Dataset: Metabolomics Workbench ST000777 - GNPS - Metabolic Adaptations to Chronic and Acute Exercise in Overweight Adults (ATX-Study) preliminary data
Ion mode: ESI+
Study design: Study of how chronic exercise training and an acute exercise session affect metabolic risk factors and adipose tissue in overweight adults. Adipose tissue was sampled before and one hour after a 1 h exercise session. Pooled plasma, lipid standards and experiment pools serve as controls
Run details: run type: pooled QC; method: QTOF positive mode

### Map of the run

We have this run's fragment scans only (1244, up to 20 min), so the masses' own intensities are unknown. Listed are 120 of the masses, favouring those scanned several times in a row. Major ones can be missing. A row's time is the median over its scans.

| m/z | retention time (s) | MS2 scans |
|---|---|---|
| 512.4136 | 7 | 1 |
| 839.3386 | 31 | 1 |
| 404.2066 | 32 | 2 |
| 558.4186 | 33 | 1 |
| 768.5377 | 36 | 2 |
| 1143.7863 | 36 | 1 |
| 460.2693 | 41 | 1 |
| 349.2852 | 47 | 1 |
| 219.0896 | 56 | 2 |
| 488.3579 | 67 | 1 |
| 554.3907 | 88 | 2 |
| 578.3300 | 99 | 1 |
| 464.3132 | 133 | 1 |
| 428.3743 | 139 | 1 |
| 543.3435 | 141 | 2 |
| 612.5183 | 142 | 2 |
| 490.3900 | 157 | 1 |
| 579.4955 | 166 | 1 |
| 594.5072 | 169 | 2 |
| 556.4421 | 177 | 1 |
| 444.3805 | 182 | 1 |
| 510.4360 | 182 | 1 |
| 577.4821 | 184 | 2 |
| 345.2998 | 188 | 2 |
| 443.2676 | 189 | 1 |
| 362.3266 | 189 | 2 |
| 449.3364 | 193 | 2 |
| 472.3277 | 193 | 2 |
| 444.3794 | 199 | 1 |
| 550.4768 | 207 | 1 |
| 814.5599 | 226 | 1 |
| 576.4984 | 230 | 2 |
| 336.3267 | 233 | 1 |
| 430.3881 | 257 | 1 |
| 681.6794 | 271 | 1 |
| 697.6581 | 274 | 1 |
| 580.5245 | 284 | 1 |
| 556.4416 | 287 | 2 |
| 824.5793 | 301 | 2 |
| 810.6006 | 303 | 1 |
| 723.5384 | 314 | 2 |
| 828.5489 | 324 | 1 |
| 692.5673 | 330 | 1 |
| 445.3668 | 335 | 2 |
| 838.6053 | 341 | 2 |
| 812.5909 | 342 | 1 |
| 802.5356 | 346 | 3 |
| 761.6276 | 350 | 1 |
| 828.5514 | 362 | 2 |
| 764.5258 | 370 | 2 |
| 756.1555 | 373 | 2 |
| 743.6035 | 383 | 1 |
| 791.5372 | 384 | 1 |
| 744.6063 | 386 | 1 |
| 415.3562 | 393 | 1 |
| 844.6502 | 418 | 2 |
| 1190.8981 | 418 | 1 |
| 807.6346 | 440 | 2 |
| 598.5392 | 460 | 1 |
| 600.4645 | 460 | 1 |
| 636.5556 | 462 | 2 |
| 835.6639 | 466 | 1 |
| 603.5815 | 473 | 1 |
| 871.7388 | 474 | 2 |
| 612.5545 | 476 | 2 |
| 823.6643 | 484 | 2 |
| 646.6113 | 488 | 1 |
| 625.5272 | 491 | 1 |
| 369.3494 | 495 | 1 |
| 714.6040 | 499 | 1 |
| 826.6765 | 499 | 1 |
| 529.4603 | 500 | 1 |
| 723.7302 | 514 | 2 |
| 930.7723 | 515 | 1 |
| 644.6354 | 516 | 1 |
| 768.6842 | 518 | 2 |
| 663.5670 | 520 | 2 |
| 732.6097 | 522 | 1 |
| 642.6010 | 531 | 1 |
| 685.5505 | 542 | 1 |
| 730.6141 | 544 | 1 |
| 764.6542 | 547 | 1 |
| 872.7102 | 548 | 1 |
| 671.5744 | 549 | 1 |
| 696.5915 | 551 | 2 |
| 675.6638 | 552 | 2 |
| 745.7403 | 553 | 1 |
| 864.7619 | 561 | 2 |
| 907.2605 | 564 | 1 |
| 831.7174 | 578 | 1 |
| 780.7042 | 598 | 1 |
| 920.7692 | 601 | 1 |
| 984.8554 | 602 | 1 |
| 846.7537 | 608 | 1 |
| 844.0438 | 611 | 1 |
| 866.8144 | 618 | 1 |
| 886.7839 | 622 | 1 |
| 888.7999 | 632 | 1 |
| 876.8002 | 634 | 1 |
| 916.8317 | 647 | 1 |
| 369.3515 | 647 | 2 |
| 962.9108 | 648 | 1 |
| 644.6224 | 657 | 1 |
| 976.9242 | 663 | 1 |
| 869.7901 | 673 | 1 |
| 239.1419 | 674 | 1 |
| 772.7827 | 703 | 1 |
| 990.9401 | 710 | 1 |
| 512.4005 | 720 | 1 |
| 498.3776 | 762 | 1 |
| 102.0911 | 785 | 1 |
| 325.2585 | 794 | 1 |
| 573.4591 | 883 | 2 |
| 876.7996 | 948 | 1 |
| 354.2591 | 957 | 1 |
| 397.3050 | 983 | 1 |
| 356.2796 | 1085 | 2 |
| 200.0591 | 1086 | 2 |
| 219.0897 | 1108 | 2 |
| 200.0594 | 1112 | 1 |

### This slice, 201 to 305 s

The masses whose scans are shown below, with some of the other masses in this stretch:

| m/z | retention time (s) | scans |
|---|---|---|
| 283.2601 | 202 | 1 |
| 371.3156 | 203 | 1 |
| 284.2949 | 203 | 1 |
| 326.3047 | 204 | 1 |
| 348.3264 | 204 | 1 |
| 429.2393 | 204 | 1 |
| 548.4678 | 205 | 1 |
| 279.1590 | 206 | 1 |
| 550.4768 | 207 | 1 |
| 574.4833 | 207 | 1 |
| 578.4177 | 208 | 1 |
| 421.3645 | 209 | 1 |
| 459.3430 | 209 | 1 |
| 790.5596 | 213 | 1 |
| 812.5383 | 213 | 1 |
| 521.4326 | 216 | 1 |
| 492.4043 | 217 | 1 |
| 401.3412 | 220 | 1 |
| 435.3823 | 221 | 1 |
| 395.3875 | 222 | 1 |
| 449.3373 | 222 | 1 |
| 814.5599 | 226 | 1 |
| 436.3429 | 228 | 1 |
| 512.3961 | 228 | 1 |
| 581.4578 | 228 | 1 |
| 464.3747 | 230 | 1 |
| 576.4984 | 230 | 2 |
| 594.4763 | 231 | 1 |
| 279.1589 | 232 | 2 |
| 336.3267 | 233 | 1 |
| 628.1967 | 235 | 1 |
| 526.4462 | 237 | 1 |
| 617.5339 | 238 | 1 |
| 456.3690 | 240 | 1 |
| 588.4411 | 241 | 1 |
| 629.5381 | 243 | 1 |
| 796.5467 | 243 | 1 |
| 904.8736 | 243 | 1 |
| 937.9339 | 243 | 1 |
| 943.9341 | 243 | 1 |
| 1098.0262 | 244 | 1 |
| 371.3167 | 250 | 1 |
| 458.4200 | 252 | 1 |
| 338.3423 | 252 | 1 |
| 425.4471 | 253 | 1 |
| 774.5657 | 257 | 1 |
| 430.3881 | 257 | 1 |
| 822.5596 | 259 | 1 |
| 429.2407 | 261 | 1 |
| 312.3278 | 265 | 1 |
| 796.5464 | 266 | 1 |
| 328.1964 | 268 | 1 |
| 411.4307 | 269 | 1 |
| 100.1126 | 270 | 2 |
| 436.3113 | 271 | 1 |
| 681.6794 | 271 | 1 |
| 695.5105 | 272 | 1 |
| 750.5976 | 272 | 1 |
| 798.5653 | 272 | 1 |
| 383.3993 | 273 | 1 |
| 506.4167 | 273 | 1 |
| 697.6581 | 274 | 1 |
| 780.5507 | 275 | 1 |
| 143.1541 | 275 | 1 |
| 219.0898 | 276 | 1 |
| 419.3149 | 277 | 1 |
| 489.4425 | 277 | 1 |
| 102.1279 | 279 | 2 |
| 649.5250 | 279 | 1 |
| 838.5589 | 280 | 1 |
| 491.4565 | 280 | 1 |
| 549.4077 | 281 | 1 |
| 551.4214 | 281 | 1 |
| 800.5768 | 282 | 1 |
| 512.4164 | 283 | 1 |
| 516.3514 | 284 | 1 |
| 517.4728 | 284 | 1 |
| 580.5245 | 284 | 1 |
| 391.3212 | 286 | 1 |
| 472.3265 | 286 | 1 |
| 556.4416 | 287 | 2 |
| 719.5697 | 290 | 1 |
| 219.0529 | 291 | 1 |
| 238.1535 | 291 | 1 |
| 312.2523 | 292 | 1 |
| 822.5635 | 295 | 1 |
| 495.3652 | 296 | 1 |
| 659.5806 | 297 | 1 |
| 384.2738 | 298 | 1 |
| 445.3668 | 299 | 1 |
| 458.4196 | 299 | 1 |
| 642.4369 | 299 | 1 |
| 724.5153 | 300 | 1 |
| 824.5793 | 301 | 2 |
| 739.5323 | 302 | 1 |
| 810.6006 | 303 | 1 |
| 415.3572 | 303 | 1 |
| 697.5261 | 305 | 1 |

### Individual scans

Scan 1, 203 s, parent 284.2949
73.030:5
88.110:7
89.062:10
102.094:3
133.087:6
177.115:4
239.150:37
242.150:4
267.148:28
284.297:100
Ion formula probably C18H38NO+.

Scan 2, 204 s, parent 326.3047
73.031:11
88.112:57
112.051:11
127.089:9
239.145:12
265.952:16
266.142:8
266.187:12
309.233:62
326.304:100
By mass alone: 112.051 C4H6N3O+, 88.112 C5H14N+.

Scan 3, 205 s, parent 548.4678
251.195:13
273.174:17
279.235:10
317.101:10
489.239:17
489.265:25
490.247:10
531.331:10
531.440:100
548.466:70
Candidate ion formulas, none certain: C34H62NO4+ 0.33.

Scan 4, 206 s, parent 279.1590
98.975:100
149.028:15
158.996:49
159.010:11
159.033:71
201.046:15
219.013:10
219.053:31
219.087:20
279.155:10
Probably not a sample metabolite as such: calcium adduct ion, CaC10H27N2O4+.

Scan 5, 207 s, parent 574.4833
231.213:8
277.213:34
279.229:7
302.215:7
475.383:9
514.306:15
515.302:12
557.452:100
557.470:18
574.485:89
The ion is C36H64NO4+. A better scan would help confirm this.

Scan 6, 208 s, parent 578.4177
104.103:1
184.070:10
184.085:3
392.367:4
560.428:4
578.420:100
The ion is C30H61NO7P+.

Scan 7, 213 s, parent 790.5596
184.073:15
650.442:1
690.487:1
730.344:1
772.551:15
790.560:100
Ion formula probably C42H81NO10P+. Class: Glycerophospholipids.
Peak assignments: 184.073 C5H15NO4P+; 650.442 C33H65NO9P+; 690.487 C40H69NO6P+; 772.551 C42H79NO9P+; 790.560 C42H81NO10P+ (precursor)

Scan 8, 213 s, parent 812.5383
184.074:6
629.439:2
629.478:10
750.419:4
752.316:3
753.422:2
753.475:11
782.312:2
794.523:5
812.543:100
Ion formula probably C42H80NNaO10P+. This ion alone may not settle the call.

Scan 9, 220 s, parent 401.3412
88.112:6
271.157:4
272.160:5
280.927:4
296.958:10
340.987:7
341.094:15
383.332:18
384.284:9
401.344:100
Ion C27H45O2+, likely [M+H]+ of C27H44O2; structure open.

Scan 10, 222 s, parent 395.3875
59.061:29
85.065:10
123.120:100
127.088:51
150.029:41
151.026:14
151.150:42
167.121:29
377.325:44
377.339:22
By mass alone: 85.065 C5H9O+, 59.061 C2H7N2+.

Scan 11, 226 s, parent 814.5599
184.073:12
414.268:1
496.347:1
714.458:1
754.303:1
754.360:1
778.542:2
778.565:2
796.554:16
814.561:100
Ion formula probably C44H81NO10P+. Class: Glycerophospholipids.
Peak assignments: 184.073 C5H15NO4P+; 778.542 C44H77NO8P+; 796.554 C44H79NO9P+; 814.561 C44H81NO10P+ (precursor)

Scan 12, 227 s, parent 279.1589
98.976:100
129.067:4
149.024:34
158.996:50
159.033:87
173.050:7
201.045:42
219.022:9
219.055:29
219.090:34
Probably not a sample metabolite as such: calcium adduct ion, CaC10H27N2O4+.

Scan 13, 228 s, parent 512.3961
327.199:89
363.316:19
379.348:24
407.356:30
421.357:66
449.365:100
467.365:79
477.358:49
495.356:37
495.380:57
Ion formula probably C29H54NO6+. A better scan would help confirm this.

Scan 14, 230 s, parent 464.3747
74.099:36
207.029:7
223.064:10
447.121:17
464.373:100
Ion formula probably C28H50NO4+. A better scan would help confirm this.

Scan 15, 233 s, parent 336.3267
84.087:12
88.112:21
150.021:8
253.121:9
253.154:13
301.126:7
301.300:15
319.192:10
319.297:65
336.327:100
Ion formula probably C22H42NO+. A better scan would help confirm this.

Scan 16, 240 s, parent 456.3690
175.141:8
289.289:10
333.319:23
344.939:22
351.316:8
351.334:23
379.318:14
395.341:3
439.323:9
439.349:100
The ion is C26H50NO5+. A better scan would help confirm this.

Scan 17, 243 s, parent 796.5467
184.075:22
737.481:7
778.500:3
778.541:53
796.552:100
Ion C44H79NO9P+, likely [M+H]+ of C44H78NO9P; structure open.
Peak assignments: 184.075 C12H10NO+; 737.481 C41H70O9P+; 778.541 C44H77NO8P+; 796.552 C44H79NO9P+ (precursor)

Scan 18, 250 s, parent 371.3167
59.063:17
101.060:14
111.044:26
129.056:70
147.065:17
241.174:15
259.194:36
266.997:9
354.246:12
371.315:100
[M+H]+ of C22H42O4, probably Di(2-ethylhexyl) adipate, CCCCC(CC)COC(=O)CCCCC(=O)OCC(CC)CCCC. Class: Fatty Acyls. A better scan would help confirm this.
Peak assignments: 101.060 C5H9O2+; 111.044 C6H7O2+; 129.056 C6H9O3+; 147.065 C6H11O4+; 371.315 C22H43O4+ (precursor)
Structure candidates for C22H42O4 [M+H]+, most likely first: Di(2-ethylhexyl) adipate, CCCCC(CC)COC(=O)CCCCC(=O)OCC(CC)CCCC (0.84); Dioctyl adipate, CCCCCCCCOC(=O)CCCCC(=O)OCCCCCCCC (0.03); other (0.13)

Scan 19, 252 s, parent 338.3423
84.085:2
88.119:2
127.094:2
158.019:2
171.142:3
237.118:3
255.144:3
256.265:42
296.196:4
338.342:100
Candidate ion formulas, none certain: C22H44NO+ 0.16.

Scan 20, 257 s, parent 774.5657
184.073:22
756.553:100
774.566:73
Likely the lipid PC 34:2;O (C42H80NO9P, [M+H]+).
Peak assignments: 184.073 C5H15NO4P+; 756.553 C42H79NO8P+; 774.566 C42H81NO9P+ (precursor)

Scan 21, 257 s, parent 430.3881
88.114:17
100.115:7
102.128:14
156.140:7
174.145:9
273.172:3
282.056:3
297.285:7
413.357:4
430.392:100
Ion formula probably C25H52NO4+. A better scan would help confirm this.

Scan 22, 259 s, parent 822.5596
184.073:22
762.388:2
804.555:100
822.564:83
Ion C46H81NO9P+, likely [M+H]+ of C46H80NO9P; structure open. Class: Glycerophospholipids. A better scan would help confirm this.
Peak assignments: 184.073 C5H15NO4P+; 804.555 C46H79NO8P+; 822.564 C46H81NO9P+ (precursor)

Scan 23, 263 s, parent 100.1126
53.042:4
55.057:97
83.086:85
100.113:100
The ion is C6H14N+.

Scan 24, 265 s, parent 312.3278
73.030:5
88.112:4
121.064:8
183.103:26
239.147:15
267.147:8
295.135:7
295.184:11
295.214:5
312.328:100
By mass alone: 88.112 C5H14N+, 73.030 C3H5O2+.

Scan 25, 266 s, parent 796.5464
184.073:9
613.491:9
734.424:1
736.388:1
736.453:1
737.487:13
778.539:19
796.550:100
Ion formula probably C44H79NO9P+.
Peak assignments: 184.073 C5H15NO4P+; 778.539 C44H77NO8P+; 796.550 C44H79NO9P+ (precursor)

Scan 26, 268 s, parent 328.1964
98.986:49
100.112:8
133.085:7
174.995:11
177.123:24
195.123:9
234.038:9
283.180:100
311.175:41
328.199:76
Ion formula probably C13H30NO8+. A better scan would help confirm this. Some main peaks are unassigned, so the spectrum may be mixed.

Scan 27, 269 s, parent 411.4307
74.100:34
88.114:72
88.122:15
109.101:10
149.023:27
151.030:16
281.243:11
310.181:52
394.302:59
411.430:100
Ion formula probably C26H55N2O+. A better scan would help confirm this.

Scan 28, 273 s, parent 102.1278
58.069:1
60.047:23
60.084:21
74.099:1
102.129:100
Ion formula probably C6H16N+.

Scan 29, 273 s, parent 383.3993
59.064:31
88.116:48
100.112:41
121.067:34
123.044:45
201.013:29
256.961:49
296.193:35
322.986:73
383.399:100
Ion formula probably C24H51N2O+. A better scan would help confirm this.

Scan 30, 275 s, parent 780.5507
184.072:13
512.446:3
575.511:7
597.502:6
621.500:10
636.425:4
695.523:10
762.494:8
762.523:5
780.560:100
Ion formula probably C44H79NO8P+.

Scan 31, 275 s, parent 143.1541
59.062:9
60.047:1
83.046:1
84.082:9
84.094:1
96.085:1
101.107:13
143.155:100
Ion C8H19N2+, likely [M+H]+ of C8H18N2; structure open. Class: Organonitrogen compounds.
Peak assignments: 84.082 C5H10N+; 101.107 C5H13N2+; 143.155 C8H19N2+ (precursor)
Structure candidates for C8H18N2 [M+H]+, most likely first: N,N'-di(propan-2-yl)ethene-1,2-diamine, CC(C)NC=CNC(C)C (0.06); N,N'-di(propan-2-yl)ethanimidamide, CC(=NC(C)C)NC(C)C (0.06); other (0.88)

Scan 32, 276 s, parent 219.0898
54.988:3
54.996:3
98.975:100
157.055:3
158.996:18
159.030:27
Reads as metal adduct ion.

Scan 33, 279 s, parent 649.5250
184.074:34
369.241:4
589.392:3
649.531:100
Likely the lipid SM 30:0;O2 (C35H73N2O6P, [M+H]+).
Peak assignments: 184.074 C5H15NO4P+; 369.241 C17H38O6P+; 649.531 C35H74N2O6P+ (precursor)

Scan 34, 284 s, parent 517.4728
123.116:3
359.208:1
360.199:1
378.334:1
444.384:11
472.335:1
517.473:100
By mass alone: 123.116 C9H15+. Candidate ion formulas, none certain: C33H61N2O2+ 0.41.

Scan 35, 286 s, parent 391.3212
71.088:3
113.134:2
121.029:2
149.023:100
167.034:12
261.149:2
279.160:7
Ion C25H43O3+, likely [M+H]+ of C25H42O3; structure open.

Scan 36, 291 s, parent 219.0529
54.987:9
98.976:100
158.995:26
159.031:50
Reads as metal adduct ion.

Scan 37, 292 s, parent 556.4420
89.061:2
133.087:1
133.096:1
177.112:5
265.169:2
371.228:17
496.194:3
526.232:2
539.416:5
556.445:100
Ion C28H62NO9+, likely [M+NH4]+ of C28H58O9; structure open. Class: Organooxygen compounds. A better scan would help confirm this.
Peak assignments: 133.087 C6H13O3+; 265.169 C15H23NO3+•; 371.228 C16H35O9+; 539.416 C28H59O9+; 556.445 C28H62NO9+ (precursor)
Structure candidates for C28H58O9 [M+NH4]+, most likely first: Octaethylene glycol monododecyl ether, CCCCCCCCCCCCOCCOCCOCCOCCOCCOCCOCCOCCO (0.44); CCCCCCCCCCC(C)OCCOCCOCCOCCOCCOCCOCCOCCO (in silico) (0.03); other (0.53)

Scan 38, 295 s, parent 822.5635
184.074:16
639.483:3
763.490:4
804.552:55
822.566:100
Likely the lipid PC 38:6;O (C46H80NO9P, [M+H]+).
Peak assignments: 184.074 C5H15NO4P+; 763.490 C43H72O9P+; 804.552 C46H79NO8P+; 822.566 C46H81NO9P+ (precursor)

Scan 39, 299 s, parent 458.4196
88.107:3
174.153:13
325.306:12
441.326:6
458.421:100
Ion formula probably C27H56NO4+. A better scan would help confirm this.

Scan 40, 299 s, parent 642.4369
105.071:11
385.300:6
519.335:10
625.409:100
Ion formula probably C38H60NO7+.
Peak assignments: 105.071 C8H9+; 519.335 C30H47O7+; 625.409 C38H57O7+
Structure candidates for C38H56O7 [M+NH4]+, most likely first: CCCCCCCCCCCCCCCC(=O)OCC(O)C1OC(c2ccc(C)cc2)OC2COC(c3ccc(C)cc3)OC21 (in silico) (0.10); other (0.90)

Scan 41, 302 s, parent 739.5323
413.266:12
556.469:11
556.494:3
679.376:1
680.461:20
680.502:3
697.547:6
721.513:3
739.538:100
Ion C39H77N2NaO7P+, likely [M+Na]+ of C39H77N2O7P; structure open. Class: Sphingolipids.
Peak assignments: 556.469 C34H63NNaO3+; 680.461 C36H68NNaO7P+; 739.538 C39H77N2NaO7P+ (precursor)

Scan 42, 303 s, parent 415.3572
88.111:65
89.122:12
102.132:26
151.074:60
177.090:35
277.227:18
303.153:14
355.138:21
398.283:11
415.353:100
Ion formula probably C28H47O2+. A better scan would help confirm this.

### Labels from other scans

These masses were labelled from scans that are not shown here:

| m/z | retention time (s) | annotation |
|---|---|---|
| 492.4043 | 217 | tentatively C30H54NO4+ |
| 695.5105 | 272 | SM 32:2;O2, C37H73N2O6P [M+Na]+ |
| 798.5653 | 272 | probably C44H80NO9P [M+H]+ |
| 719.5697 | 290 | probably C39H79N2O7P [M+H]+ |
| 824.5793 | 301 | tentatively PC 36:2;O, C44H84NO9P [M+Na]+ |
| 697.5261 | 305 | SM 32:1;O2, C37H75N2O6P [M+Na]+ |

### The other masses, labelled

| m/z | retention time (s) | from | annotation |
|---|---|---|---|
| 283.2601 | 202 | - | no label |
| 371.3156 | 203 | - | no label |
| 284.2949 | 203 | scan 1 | tentatively C18H38NO+ |
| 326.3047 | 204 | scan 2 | no label |
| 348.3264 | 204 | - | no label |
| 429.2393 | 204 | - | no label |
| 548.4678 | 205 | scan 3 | no label |
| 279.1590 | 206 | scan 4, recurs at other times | probably a calcium adduct ion (perhaps background, or a peak's tail) |
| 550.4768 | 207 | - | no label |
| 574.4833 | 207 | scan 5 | probably C36H64NO4+ |
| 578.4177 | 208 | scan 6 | probably C30H61NO7P+ |
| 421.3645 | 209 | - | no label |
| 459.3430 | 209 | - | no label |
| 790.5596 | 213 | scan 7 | tentatively C42H81NO10P+ |
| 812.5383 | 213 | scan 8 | tentatively C42H80NNaO10P+ |
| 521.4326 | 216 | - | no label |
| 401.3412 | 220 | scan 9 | probably C27H44O2 [M+H]+ |
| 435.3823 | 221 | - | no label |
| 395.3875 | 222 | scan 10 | no label |
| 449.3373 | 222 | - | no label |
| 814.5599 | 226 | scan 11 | tentatively C44H81NO10P+ |
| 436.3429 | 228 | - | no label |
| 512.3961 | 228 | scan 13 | tentatively C29H54NO6+ |
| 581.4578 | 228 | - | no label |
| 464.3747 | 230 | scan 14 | tentatively C28H50NO4+ |
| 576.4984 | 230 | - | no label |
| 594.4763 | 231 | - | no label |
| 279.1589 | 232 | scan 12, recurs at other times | probably a calcium adduct ion (perhaps background, or a peak's tail) |
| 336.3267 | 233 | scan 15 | tentatively C22H42NO+ |
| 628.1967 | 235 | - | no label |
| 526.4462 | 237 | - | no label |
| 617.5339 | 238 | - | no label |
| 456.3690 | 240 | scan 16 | probably C26H50NO5+ |
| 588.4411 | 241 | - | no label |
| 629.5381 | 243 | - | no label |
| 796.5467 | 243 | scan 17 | probably C44H78NO9P [M+H]+ |
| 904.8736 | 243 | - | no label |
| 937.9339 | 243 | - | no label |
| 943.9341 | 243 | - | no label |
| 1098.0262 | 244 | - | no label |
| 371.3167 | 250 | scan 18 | likely Di(2-ethylhexyl) adipate, C22H42O4 [M+H]+, usually a lab contaminant |
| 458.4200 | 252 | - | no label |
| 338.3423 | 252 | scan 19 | no label |
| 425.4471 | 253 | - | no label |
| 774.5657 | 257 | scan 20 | likely PC 34:2;O, C42H80NO9P [M+H]+ |
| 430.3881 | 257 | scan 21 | tentatively C25H52NO4+ |
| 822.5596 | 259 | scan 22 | probably C46H80NO9P [M+H]+ |
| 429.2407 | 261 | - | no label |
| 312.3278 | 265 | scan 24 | no label |
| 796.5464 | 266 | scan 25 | tentatively C44H79NO9P+ |
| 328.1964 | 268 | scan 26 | tentatively C13H30NO8+ (the spectrum may be mixed) |
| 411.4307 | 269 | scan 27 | tentatively C26H55N2O+ |
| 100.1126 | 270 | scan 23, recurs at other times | probably C6H14N+ (perhaps background, or a peak's tail) |
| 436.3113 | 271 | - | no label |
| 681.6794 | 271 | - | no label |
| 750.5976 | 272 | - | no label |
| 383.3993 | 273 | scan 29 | tentatively C24H51N2O+ |
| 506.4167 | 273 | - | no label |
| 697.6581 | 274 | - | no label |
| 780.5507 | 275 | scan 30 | tentatively C44H79NO8P+ |
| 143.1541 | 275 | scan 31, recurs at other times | probably C8H18N2 [M+H]+ (perhaps background, or a peak's tail) |
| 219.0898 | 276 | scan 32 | probably a metal adduct ion |
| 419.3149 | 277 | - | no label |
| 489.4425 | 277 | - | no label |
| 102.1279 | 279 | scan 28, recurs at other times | tentatively C6H16N+ (perhaps background, or a peak's tail) |
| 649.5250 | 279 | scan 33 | likely SM 30:0;O2, C35H73N2O6P [M+H]+ |
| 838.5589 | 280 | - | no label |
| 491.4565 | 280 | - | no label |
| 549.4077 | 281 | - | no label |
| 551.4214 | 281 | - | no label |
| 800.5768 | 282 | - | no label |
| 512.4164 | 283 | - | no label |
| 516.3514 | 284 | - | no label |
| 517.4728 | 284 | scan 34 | no label |
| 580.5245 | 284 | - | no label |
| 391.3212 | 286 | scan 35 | probably C25H42O3 [M+H]+ |
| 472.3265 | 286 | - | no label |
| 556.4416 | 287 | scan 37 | probably C28H58O9 [M+NH4]+ |
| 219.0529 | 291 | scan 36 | probably a metal adduct ion |
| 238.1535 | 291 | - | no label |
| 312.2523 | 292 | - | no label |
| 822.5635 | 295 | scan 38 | likely PC 38:6;O, C46H80NO9P [M+H]+ |
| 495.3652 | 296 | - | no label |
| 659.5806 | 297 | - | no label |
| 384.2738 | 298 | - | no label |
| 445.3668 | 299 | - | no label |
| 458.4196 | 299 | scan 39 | tentatively C27H56NO4+ |
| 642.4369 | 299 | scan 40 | tentatively C38H60NO7+ |
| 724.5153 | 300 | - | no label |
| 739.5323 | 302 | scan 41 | probably C39H77N2O7P [M+Na]+ |
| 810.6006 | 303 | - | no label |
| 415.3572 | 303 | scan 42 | tentatively C28H47O2+ |